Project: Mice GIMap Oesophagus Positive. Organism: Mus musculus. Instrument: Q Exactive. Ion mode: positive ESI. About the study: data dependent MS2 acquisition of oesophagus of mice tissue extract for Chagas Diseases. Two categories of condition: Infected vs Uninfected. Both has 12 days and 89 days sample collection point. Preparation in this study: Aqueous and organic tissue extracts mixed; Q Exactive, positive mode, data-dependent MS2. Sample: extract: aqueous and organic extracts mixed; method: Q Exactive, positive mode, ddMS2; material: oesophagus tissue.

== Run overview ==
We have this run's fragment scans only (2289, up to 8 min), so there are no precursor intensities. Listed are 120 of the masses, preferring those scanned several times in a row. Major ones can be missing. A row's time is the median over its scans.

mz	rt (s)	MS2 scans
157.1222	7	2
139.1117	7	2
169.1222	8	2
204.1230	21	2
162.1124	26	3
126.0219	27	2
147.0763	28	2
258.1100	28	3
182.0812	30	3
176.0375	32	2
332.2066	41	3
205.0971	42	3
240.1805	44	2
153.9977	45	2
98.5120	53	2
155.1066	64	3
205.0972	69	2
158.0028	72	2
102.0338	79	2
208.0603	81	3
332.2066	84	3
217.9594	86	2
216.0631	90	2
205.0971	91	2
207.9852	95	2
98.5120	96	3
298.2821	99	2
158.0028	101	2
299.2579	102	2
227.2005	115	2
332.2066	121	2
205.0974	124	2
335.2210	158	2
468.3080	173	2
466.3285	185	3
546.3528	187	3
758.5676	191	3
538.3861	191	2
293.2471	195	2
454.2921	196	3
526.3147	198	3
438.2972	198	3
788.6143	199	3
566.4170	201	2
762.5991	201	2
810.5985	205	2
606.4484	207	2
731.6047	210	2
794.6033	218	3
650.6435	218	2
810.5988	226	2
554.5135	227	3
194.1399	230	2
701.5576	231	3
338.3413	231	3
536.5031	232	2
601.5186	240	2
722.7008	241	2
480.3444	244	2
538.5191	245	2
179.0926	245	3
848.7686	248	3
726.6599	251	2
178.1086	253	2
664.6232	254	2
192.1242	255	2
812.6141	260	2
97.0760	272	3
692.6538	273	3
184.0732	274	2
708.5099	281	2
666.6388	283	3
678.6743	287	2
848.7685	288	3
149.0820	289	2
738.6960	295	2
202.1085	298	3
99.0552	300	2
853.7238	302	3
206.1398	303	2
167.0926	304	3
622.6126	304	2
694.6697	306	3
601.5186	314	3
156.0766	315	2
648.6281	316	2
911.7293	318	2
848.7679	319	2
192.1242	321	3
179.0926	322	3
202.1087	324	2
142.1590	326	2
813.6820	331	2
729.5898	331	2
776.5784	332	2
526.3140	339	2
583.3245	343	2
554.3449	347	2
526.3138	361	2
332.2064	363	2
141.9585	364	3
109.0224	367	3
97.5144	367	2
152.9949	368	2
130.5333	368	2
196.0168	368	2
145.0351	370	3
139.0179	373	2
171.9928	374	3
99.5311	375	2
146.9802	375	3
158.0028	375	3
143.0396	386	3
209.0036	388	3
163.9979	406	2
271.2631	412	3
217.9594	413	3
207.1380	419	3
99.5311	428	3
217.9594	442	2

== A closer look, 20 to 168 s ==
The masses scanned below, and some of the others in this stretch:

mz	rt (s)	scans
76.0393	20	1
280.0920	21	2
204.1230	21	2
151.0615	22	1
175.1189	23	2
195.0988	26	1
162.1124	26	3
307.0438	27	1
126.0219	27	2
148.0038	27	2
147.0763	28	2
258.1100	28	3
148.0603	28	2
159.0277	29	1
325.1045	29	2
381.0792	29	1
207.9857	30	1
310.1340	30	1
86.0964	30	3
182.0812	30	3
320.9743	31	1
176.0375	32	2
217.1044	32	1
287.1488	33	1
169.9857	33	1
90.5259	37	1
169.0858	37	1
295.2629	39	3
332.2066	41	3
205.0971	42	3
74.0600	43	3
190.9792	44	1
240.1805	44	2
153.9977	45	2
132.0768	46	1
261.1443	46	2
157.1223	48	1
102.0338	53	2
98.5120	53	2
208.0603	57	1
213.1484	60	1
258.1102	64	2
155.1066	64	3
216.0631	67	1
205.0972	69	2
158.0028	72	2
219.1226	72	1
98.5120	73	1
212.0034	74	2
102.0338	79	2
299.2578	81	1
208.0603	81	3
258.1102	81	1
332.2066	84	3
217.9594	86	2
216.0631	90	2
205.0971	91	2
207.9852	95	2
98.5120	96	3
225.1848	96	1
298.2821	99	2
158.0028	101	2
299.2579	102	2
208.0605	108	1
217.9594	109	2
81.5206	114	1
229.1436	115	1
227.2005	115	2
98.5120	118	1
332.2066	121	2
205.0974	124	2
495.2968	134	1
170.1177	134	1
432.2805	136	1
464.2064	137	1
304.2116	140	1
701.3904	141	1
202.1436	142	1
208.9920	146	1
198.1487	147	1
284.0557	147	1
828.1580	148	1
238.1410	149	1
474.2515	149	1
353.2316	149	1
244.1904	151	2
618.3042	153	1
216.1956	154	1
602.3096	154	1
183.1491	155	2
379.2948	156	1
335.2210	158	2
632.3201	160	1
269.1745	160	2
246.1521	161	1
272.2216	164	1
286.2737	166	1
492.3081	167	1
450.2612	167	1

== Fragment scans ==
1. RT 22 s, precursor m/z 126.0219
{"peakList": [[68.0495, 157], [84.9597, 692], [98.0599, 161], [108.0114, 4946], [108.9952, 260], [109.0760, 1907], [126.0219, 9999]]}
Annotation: Taurine, NCCS(=O)(=O)O; C2H7NO3S, [M+H]+. No standard was run. Confidence 0.97.
Fragment ions: 126.0219 = precursor | 108.9952 = C2H5O3S+ (loss of NH3) | 108.0114 = C2H6NO2S+ (loss of H2O)
Chance of each structure for C2H7NO3S [M+H]+: Taurine, NCCS(=O)(=O)O 0.97 | something else 0.03

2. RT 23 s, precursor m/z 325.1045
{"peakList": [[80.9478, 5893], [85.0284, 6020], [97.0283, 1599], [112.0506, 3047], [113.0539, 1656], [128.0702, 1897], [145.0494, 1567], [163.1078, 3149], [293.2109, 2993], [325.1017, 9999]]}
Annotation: By mass alone: 163.1078 C6H15N2O3+, 145.0494 C6H9O4+, 128.0702 C6H10NO2+, 112.0506 C4H6N3O+, 97.0283 C5H5O2+, 85.0284 C4H5O2+.

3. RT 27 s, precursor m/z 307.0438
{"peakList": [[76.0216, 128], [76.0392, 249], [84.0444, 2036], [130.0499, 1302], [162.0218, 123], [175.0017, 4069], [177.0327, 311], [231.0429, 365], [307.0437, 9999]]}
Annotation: Losses from the precursor: C5H8O4 to 175.0017. By mass alone: 130.0499 C5H8NO3+, 84.0444 C4H6NO+, 76.0392 C2H6NO2+. Commonly read as 84.0444 (glutamate or glutamine fragment), though other structures fit. Formula candidates: C8H12N4O7P+, score 0.40.

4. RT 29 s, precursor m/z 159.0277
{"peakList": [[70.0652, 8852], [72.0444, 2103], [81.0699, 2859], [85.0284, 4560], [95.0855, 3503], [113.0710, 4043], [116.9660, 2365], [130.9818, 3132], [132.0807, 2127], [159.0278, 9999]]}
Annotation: Losses from the precursor: C2H2O3 to 85.0284. By mass alone: 85.0284 C4H5O2+.

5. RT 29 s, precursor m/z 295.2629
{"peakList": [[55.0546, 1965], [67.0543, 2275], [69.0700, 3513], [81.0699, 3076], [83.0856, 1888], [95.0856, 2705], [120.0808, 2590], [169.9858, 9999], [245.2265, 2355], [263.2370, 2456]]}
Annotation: Losses from the precursor: CH4O to 263.2370. By mass alone: 95.0856 C7H11+, 83.0856 C6H11+, 81.0699 C6H9+, 69.0700 C5H9+, 67.0543 C5H7+, 55.0546 C4H7+.

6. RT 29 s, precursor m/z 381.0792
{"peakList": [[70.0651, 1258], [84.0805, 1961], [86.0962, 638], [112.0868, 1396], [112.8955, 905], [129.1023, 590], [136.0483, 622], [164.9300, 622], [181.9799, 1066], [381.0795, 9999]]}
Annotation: Reads as inorganic or metal-containing ion. This scan alone may not settle the call. Confidence 0.78.

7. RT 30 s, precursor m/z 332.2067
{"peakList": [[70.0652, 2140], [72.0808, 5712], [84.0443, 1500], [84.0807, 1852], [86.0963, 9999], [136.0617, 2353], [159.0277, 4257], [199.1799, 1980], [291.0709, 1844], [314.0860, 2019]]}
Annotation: Ion formula probably C16H30NO6+. This scan alone may not settle the call. Confidence 0.68.
Fragment ions: 86.0963 = C5H12N+ | 84.0807 = C5H10N+ | 84.0443 = C4H6NO+ | 72.0808 = C4H10N+ | 70.0652 = C4H8N+

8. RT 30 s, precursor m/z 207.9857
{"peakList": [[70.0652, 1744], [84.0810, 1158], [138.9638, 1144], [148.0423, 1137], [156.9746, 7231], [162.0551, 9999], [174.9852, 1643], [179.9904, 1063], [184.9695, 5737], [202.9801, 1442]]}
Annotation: Losses from the precursor: CO to 179.9904.

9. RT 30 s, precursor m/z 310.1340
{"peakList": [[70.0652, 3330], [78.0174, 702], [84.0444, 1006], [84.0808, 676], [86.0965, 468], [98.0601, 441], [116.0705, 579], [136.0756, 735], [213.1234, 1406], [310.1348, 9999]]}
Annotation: By mass alone: 98.0601 C5H8NO+, 86.0965 C5H12N+, 84.0808 C5H10N+, 84.0444 C4H6NO+, 70.0652 C4H8N+. Commonly read as 84.0808 (lysine or pipecolate immonium), 84.0444 (glutamate or glutamine fragment), 70.0652 (proline immonium), though other structures fit.

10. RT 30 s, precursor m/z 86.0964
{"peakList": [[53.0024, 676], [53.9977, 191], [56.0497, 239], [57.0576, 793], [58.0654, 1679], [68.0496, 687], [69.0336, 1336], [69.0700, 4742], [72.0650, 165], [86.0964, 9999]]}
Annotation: Ion C5H12N+, likely [M+H]+ of C5H11N; structure open. Confidence 0.75.
Fragment ions: 86.0964 = precursor | 69.0700 = C5H9+ (loss of NH3) | 58.0654 = C3H8N+ (loss of C2H4) | 56.0497 = C3H6N+ (loss of C2H6)

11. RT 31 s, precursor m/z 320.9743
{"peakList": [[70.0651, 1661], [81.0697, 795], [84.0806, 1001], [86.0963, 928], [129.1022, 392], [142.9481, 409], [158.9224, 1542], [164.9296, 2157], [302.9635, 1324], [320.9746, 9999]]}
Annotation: Losses from the precursor: H2O to 302.9635, C6H10O5 to 158.9224. By mass alone: 86.0963 C5H12N+, 84.0806 C5H10N+, 81.0697 C6H9+, 70.0651 C4H8N+. Commonly read as 86.0963 (leucine or isoleucine immonium), 84.0806 (lysine or pipecolate immonium), 70.0651 (proline immonium), though other structures fit.

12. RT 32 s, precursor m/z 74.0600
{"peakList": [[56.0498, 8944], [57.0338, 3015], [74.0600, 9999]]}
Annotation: Ion C3H8NO+, likely [M+H]+ of C3H7NO; structure open. Confidence 0.92.
Fragment ions: 74.0600 = precursor | 57.0338 = C3H5O+ (loss of NH3) | 56.0498 = C3H6N+ (loss of H2O)
Chance of each structure for C3H7NO [M+H]+: Aminoacetone, CC(=O)CN 0.32 | something else 0.68

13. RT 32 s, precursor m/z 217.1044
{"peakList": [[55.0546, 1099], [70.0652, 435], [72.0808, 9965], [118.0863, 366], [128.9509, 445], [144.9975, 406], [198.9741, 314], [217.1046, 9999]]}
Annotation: Ion formula probably C8H18NaO5+. This scan alone may not settle the call.

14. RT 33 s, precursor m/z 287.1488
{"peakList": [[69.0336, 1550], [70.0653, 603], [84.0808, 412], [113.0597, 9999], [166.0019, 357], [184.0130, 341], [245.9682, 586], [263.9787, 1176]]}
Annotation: Ion C14H23O6+, likely [M+H]+ of C14H22O6; structure open. Confidence 0.81.
Fragment ions: 113.0597 = C6H9O2+ | 69.0336 = C4H5O+
Chance of each structure for C14H22O6 [M+H]+: C=C(C)C(=O)OCCOCCOCCOC(=O)C(=C)C 0.56 | something else 0.44

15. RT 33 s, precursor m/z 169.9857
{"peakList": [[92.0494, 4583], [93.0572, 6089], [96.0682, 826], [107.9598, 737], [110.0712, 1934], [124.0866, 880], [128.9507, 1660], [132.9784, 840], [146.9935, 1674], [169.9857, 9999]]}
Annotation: Not annotated.

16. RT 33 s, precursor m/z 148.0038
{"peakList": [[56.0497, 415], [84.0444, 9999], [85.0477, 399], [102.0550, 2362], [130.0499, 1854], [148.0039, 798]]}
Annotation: Appears at about the same time as scan 1, and together they fit one molecule, C2H7NO3S, as [M+H]+ there and [M+Na]+ here. So this ion is probably C2H7NNaO3S+.

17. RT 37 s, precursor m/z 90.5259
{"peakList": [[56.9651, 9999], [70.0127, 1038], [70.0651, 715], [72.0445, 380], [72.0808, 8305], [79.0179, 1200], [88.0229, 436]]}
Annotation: No confident match or formula.

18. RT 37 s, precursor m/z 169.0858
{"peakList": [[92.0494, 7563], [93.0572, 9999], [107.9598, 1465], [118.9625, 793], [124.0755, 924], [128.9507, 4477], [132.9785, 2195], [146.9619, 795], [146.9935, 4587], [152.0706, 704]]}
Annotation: Ion formula probably C9H13O3+. This spectrum alone may not be enough to confirm it. Much of the strong signal is not assigned to this ion.

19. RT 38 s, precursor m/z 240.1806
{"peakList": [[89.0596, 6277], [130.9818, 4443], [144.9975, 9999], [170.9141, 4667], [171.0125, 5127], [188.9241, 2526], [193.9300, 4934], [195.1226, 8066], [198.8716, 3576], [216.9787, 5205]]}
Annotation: The ion is C10H26NO5+. This scan alone may not settle the call.

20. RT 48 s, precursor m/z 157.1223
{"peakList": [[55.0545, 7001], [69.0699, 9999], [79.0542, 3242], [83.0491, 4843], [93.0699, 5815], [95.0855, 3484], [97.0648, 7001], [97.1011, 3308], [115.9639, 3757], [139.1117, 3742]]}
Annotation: Losses from the precursor: H2O to 139.1117, C2H4O2 to 97.1011. By mass alone: 139.1117 C9H15O+, 97.1011 C7H13+, 97.0648 C6H9O+, 95.0855 C7H11+, 83.0491 C5H7O+, 69.0699 C5H9+, 55.0545 C4H7+.

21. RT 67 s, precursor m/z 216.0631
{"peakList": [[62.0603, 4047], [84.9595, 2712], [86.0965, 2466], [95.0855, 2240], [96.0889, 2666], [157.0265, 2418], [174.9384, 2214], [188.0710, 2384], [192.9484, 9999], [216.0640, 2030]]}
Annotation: The ion is C10H11NNaO3+. Another ion of the same compound would help confirm this. Much of the strong signal is not assigned to this ion.

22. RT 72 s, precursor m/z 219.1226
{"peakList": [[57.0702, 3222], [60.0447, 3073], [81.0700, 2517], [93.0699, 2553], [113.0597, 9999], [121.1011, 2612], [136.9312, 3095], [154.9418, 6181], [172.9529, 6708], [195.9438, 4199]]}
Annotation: Losses from the precursor: C6H10O5 to 57.0702. By mass alone: 113.0597 C6H9O2+, 81.0700 C6H9+, 60.0447 C2H6NO+, 57.0702 C4H9+.

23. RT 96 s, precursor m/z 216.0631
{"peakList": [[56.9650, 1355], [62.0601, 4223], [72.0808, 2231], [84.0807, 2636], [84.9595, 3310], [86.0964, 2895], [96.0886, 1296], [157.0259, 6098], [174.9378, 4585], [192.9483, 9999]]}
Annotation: The ion is C10H11NNaO3+. Another ion of the same compound would help confirm this. Much of the strong signal is not assigned to this ion.

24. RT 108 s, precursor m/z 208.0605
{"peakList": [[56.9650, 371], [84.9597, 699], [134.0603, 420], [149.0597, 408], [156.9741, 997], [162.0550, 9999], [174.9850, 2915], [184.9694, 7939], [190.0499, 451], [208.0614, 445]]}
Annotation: Ion C10H10NO4+, likely [M+H]+ of C10H9NO4; structure open. Much of the strong signal is not assigned to this ion.

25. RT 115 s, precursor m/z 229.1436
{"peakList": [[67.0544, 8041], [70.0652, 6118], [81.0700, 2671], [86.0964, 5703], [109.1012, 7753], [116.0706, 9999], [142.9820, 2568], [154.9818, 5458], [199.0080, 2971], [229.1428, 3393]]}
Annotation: By mass alone: 109.1012 C8H13+, 86.0964 C5H12N+, 81.0700 C6H9+, 70.0652 C4H8N+, 67.0544 C5H7+. Commonly read as 86.0964 (leucine or isoleucine immonium), 70.0652 (proline immonium), though other structures fit.

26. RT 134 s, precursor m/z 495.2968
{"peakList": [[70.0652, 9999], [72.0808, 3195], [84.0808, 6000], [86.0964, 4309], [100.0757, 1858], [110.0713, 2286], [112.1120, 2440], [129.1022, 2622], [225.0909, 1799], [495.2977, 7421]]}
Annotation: Ion C28H39N4O4+, likely [M+H]+ of C28H38N4O4; structure open. Confidence 0.79.
Fragment ions: 495.2977 = precursor | 225.0909 = C15H13O2+ | 129.1022 = C6H13N2O+ | 112.1120 = C7H14N+ | 110.0713 = C5H8N3+ | 100.0757 = C5H10NO+ | 86.0964 = C5H12N+ | 84.0808 = C5H10N+ | 72.0808 = C4H10N+ | 70.0652 = C4H8N+
Chance of each structure for C28H38N4O4 [M+H]+: O=C1CC2NCCCNCCCCN(CCCN1)C(=O)CCc1ccc(O)c(c1)Oc1ccc2cc1 (in silico) 0.17 | something else 0.83

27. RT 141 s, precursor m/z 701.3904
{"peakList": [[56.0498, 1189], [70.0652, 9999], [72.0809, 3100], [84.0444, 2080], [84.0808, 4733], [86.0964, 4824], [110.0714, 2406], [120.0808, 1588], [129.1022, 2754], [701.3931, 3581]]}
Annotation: By mass alone: 129.1022 C6H13N2O+, 120.0808 C8H10N+, 110.0714 C5H8N3+, 86.0964 C5H12N+, 84.0808 C5H10N+, 84.0444 C4H6NO+, 72.0809 C4H10N+, 70.0652 C4H8N+, 56.0498 C3H6N+. Commonly read as 120.0808 (phenylalanine immonium), 110.0714 (histidine immonium), 86.0964 (leucine or isoleucine immonium), though other structures fit. Formula candidates: C40H53N4O7+, score 0.10.

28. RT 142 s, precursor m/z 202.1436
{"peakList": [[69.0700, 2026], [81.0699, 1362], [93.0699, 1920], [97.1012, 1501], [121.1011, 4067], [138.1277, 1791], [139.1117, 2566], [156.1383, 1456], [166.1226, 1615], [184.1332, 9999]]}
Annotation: [M+H]+ of C10H19NO3; best candidate, uncertain: 10-amino-10-oxodecanoic acid, NC(=O)CCCCCCCCC(=O)O. Confidence 0.60.
Fragment ions: 184.1332 = C10H18NO2+ (loss of H2O) | 166.1226 = C10H16NO+ (loss of 2 H2O) | 156.1383 = C9H18NO+ (loss of CH2O2) | 139.1117 = C9H15O+ (loss of CH5NO2) | 138.1277 = C9H16N+ (loss of CH2O2 + H2O) | 121.1011 = C9H13+ | 97.1012 = C7H13+ | 93.0699 = C7H9+ | 81.0699 = C6H9+ | 69.0700 = C5H9+
Chance of each structure for C10H19NO3 [M+H]+: 10-amino-10-oxodecanoic acid, NC(=O)CCCCCCCCC(=O)O 0.60 | 8-amino-3,6-dimethyl-8-oxooctanoic acid, CC(CCC(C)CC(=O)O)CC(N)=O 0.08 | something else 0.32

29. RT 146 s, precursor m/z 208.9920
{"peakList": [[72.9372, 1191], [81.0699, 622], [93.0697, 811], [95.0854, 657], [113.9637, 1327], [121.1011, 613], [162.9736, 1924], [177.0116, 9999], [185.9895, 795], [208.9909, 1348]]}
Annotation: Unassigned.

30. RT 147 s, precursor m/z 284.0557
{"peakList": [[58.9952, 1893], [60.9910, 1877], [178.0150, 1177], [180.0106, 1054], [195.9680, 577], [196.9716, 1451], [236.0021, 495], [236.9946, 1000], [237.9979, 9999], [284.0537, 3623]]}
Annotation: Ion formula probably C10H15NNaO5S+. Another ion of the same compound would help confirm this.

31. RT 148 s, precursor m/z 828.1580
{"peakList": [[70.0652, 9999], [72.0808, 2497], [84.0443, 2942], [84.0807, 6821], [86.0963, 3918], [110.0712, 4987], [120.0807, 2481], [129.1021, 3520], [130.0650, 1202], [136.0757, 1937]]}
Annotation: By mass alone: 136.0757 C8H10NO+, 130.0650 C9H8N+, 129.1021 C6H13N2O+, 120.0807 C8H10N+, 110.0712 C5H8N3+, 86.0963 C5H12N+, 84.0807 C5H10N+, 84.0443 C4H6NO+, 72.0808 C4H10N+, 70.0652 C4H8N+. Commonly read as 136.0757 (tyrosine immonium), 120.0807 (phenylalanine immonium), 110.0712 (histidine immonium), though other structures fit.

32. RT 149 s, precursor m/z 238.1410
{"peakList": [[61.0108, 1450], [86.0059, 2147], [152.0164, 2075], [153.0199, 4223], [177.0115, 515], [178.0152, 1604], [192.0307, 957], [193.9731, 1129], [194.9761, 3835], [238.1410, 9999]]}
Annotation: The ion is C11H21NNaO3+. Another ion of the same compound would help confirm this.

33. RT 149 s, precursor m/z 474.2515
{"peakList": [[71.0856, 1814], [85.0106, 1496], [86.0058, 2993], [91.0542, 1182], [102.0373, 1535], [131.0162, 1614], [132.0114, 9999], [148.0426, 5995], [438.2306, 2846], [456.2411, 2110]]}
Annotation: Ion C23H40NO7S+, likely [M+H]+ of C23H39NO7S; structure open. Confidence 0.86. Class: Carboxylic acids and derivatives.
Fragment ions: 456.2411 = C23H38NO6S+ (loss of H2O) | 438.2306 = C23H36NO5S+ (loss of 2 H2O) | 148.0426 = C5H10NO2S+ | 132.0114 = C4H6NO2S+ | 131.0162 = C5H7O2S+ | 102.0373 = C4H8NS+ | 91.0542 = C7H7+ | 86.0058 = C3H4NS+ | 85.0106 = C4H5S+ | 71.0856 = C5H11+

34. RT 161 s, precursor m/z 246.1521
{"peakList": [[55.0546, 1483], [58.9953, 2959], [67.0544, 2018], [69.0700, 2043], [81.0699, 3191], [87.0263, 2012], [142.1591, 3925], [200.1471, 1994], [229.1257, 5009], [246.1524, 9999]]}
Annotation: [M+H]+ of C12H23NO2S, probably 2-octyl-1,3-thiazolidine-4-carboxylic acid, CCCCCCCCC1NC(C(=O)O)CS1. Confidence 0.70. Class: Carboxylic acids and derivatives.
Fragment ions: 246.1524 = precursor | 229.1257 = C12H21O2S+ (loss of NH3) | 200.1471 = C11H22NS+ (loss of CH2O2) | 142.1591 = C9H20N+ | 87.0263 = C4H7S+ | 81.0699 = C6H9+ | 69.0700 = C5H9+ | 67.0544 = C5H7+ | 58.9953 = C2H3S+ | 55.0546 = C4H7+
Chance of each structure for C12H23NO2S [M+H]+: 2-octyl-1,3-thiazolidine-4-carboxylic acid, CCCCCCCCC1NC(C(=O)O)CS1 0.70 | something else 0.30

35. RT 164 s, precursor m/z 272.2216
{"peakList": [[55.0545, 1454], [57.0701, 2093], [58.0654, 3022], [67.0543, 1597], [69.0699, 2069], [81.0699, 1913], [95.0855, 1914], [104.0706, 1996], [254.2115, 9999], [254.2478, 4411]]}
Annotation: Ion C15H30NO3+, likely [M+H]+ of C15H29NO3; structure open. Confidence 0.72.
Fragment ions: 254.2115 = C15H28NO2+ (loss of H2O) | 104.0706 = C4H10NO2+ | 95.0855 = C7H11+ | 81.0699 = C6H9+ | 69.0699 = C5H9+ | 67.0543 = C5H7+ | 58.0654 = C3H8N+ | 57.0701 = C4H9+ | 55.0545 = C4H7+
Chance of each structure for C15H29NO3 [M+H]+: 15-amino-15-oxopentadecanoic acid, NC(=O)CCCCCCCCCCCCCC(=O)O (in silico) 0.11 | N-Dodecanoyl-N-methylglycine, CCCCCCCCCCCC(=O)N(C)CC(=O)O 0.06 | something else 0.83

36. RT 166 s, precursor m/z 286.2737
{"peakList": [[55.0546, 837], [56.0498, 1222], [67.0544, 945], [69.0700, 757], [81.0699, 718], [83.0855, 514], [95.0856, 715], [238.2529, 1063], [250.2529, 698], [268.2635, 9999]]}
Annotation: Ion C17H36NO2+, likely [M+H]+ of C17H35NO2; structure open. Confidence 0.96.
Fragment ions: 268.2635 = C17H34NO+ (loss of H2O) | 250.2529 = C17H32N+ (loss of 2 H2O) | 238.2529 = C16H32N+ (loss of CH4O2) | 95.0856 = C7H11+ | 83.0855 = C6H11+ | 81.0699 = C6H9+ | 69.0700 = C5H9+ | 67.0544 = C5H7+ | 56.0498 = C3H6N+ | 55.0546 = C4H7+

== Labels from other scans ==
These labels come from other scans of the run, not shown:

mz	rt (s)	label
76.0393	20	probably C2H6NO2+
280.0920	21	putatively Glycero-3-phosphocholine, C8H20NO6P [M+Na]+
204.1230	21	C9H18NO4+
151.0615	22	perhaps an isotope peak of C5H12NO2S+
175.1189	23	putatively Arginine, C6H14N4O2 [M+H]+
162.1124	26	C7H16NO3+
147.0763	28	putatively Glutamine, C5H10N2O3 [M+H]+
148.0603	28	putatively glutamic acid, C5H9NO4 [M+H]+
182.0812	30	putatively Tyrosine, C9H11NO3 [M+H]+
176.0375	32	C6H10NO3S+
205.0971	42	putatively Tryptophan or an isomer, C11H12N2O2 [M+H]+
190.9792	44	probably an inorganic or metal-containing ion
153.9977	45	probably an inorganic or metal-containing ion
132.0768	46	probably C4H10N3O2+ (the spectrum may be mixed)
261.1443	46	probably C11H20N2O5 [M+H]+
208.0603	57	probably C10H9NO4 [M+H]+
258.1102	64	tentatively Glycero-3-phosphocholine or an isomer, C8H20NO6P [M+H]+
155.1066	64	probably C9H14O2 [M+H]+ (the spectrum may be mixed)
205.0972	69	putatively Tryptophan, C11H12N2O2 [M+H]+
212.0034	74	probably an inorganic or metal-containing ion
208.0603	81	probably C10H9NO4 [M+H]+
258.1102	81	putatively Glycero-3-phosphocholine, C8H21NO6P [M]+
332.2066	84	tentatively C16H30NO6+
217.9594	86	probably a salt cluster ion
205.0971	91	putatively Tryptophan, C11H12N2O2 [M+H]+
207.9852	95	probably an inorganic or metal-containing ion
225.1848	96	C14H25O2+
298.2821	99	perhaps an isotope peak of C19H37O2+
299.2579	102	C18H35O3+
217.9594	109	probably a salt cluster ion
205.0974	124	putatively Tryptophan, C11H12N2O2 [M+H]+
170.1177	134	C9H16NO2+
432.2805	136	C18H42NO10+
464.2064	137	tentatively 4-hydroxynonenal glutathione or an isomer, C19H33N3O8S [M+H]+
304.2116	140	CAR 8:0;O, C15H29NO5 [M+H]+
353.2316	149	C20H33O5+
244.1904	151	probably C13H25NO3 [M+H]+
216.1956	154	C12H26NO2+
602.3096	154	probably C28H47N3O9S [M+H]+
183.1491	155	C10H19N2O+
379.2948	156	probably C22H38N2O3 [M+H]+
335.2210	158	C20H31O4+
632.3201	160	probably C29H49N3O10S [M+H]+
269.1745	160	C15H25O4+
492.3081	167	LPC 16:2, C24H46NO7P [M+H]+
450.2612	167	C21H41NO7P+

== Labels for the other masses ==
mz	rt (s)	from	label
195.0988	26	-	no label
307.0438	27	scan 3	no label
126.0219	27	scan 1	Taurine, C2H7NO3S [M+H]+
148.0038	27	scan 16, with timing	probably [M+Na]+ of the molecule that gives 126.0219 (Taurine)
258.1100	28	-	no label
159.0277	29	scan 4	no label
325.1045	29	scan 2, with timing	probably [M+K]+ of the molecule that gives 287.1488 (C14H22O6)
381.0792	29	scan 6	probably an inorganic or metal-containing ion
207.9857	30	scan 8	no label
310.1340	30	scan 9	no label
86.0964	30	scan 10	probably C5H11N [M+H]+
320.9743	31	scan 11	no label
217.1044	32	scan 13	tentatively C8H18NaO5+
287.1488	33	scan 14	probably C14H22O6 [M+H]+
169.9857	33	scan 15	no label
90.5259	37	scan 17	no label
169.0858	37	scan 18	tentatively C9H13O3+ (the spectrum may be mixed)
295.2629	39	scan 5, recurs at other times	no label (perhaps background, or a peak's tail)
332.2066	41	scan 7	tentatively C16H30NO6+
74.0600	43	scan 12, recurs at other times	probably C3H7NO [M+H]+ (perhaps background, or a peak's tail)
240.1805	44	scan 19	probably C10H26NO5+
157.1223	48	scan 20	no label
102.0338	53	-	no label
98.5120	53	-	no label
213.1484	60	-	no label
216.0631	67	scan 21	probably C10H11NNaO3+ (the spectrum may be mixed)
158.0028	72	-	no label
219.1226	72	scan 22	no label
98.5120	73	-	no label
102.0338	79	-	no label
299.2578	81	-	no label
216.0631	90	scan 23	probably C10H11NNaO3+ (the spectrum may be mixed)
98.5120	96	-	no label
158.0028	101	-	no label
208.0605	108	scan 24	probably C10H9NO4 [M+H]+ (the spectrum may be mixed)
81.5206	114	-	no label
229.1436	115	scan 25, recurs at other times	no label (perhaps background, or a peak's tail)
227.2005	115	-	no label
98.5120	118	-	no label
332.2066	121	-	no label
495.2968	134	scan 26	probably C28H38N4O4 [M+H]+
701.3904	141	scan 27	no label
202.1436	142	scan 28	tentatively 10-amino-10-oxodecanoic acid, C10H19NO3 [M+H]+
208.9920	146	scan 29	no label
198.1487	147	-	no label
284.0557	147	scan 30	tentatively C10H15NNaO5S+
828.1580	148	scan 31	no label
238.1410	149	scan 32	probably C11H21NNaO3+
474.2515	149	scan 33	probably C23H39NO7S [M+H]+
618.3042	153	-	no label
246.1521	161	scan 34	likely 2-octyl-1,3-thiazolidine-4-carboxylic acid, C12H23NO2S [M+H]+
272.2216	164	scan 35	probably C15H29NO3 [M+H]+
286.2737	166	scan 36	probably C17H35NO2 [M+H]+

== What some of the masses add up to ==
- At 27 s, 2 masses probably come from one molecule, Taurine (C2H7NO3S): 126.0219 [M+H]+ and 148.0038 [M+Na]+.
- At 33 s, 2 masses probably come from one molecule, C14H22O6: 287.1488 [M+H]+ and 325.1045 [M+K]+.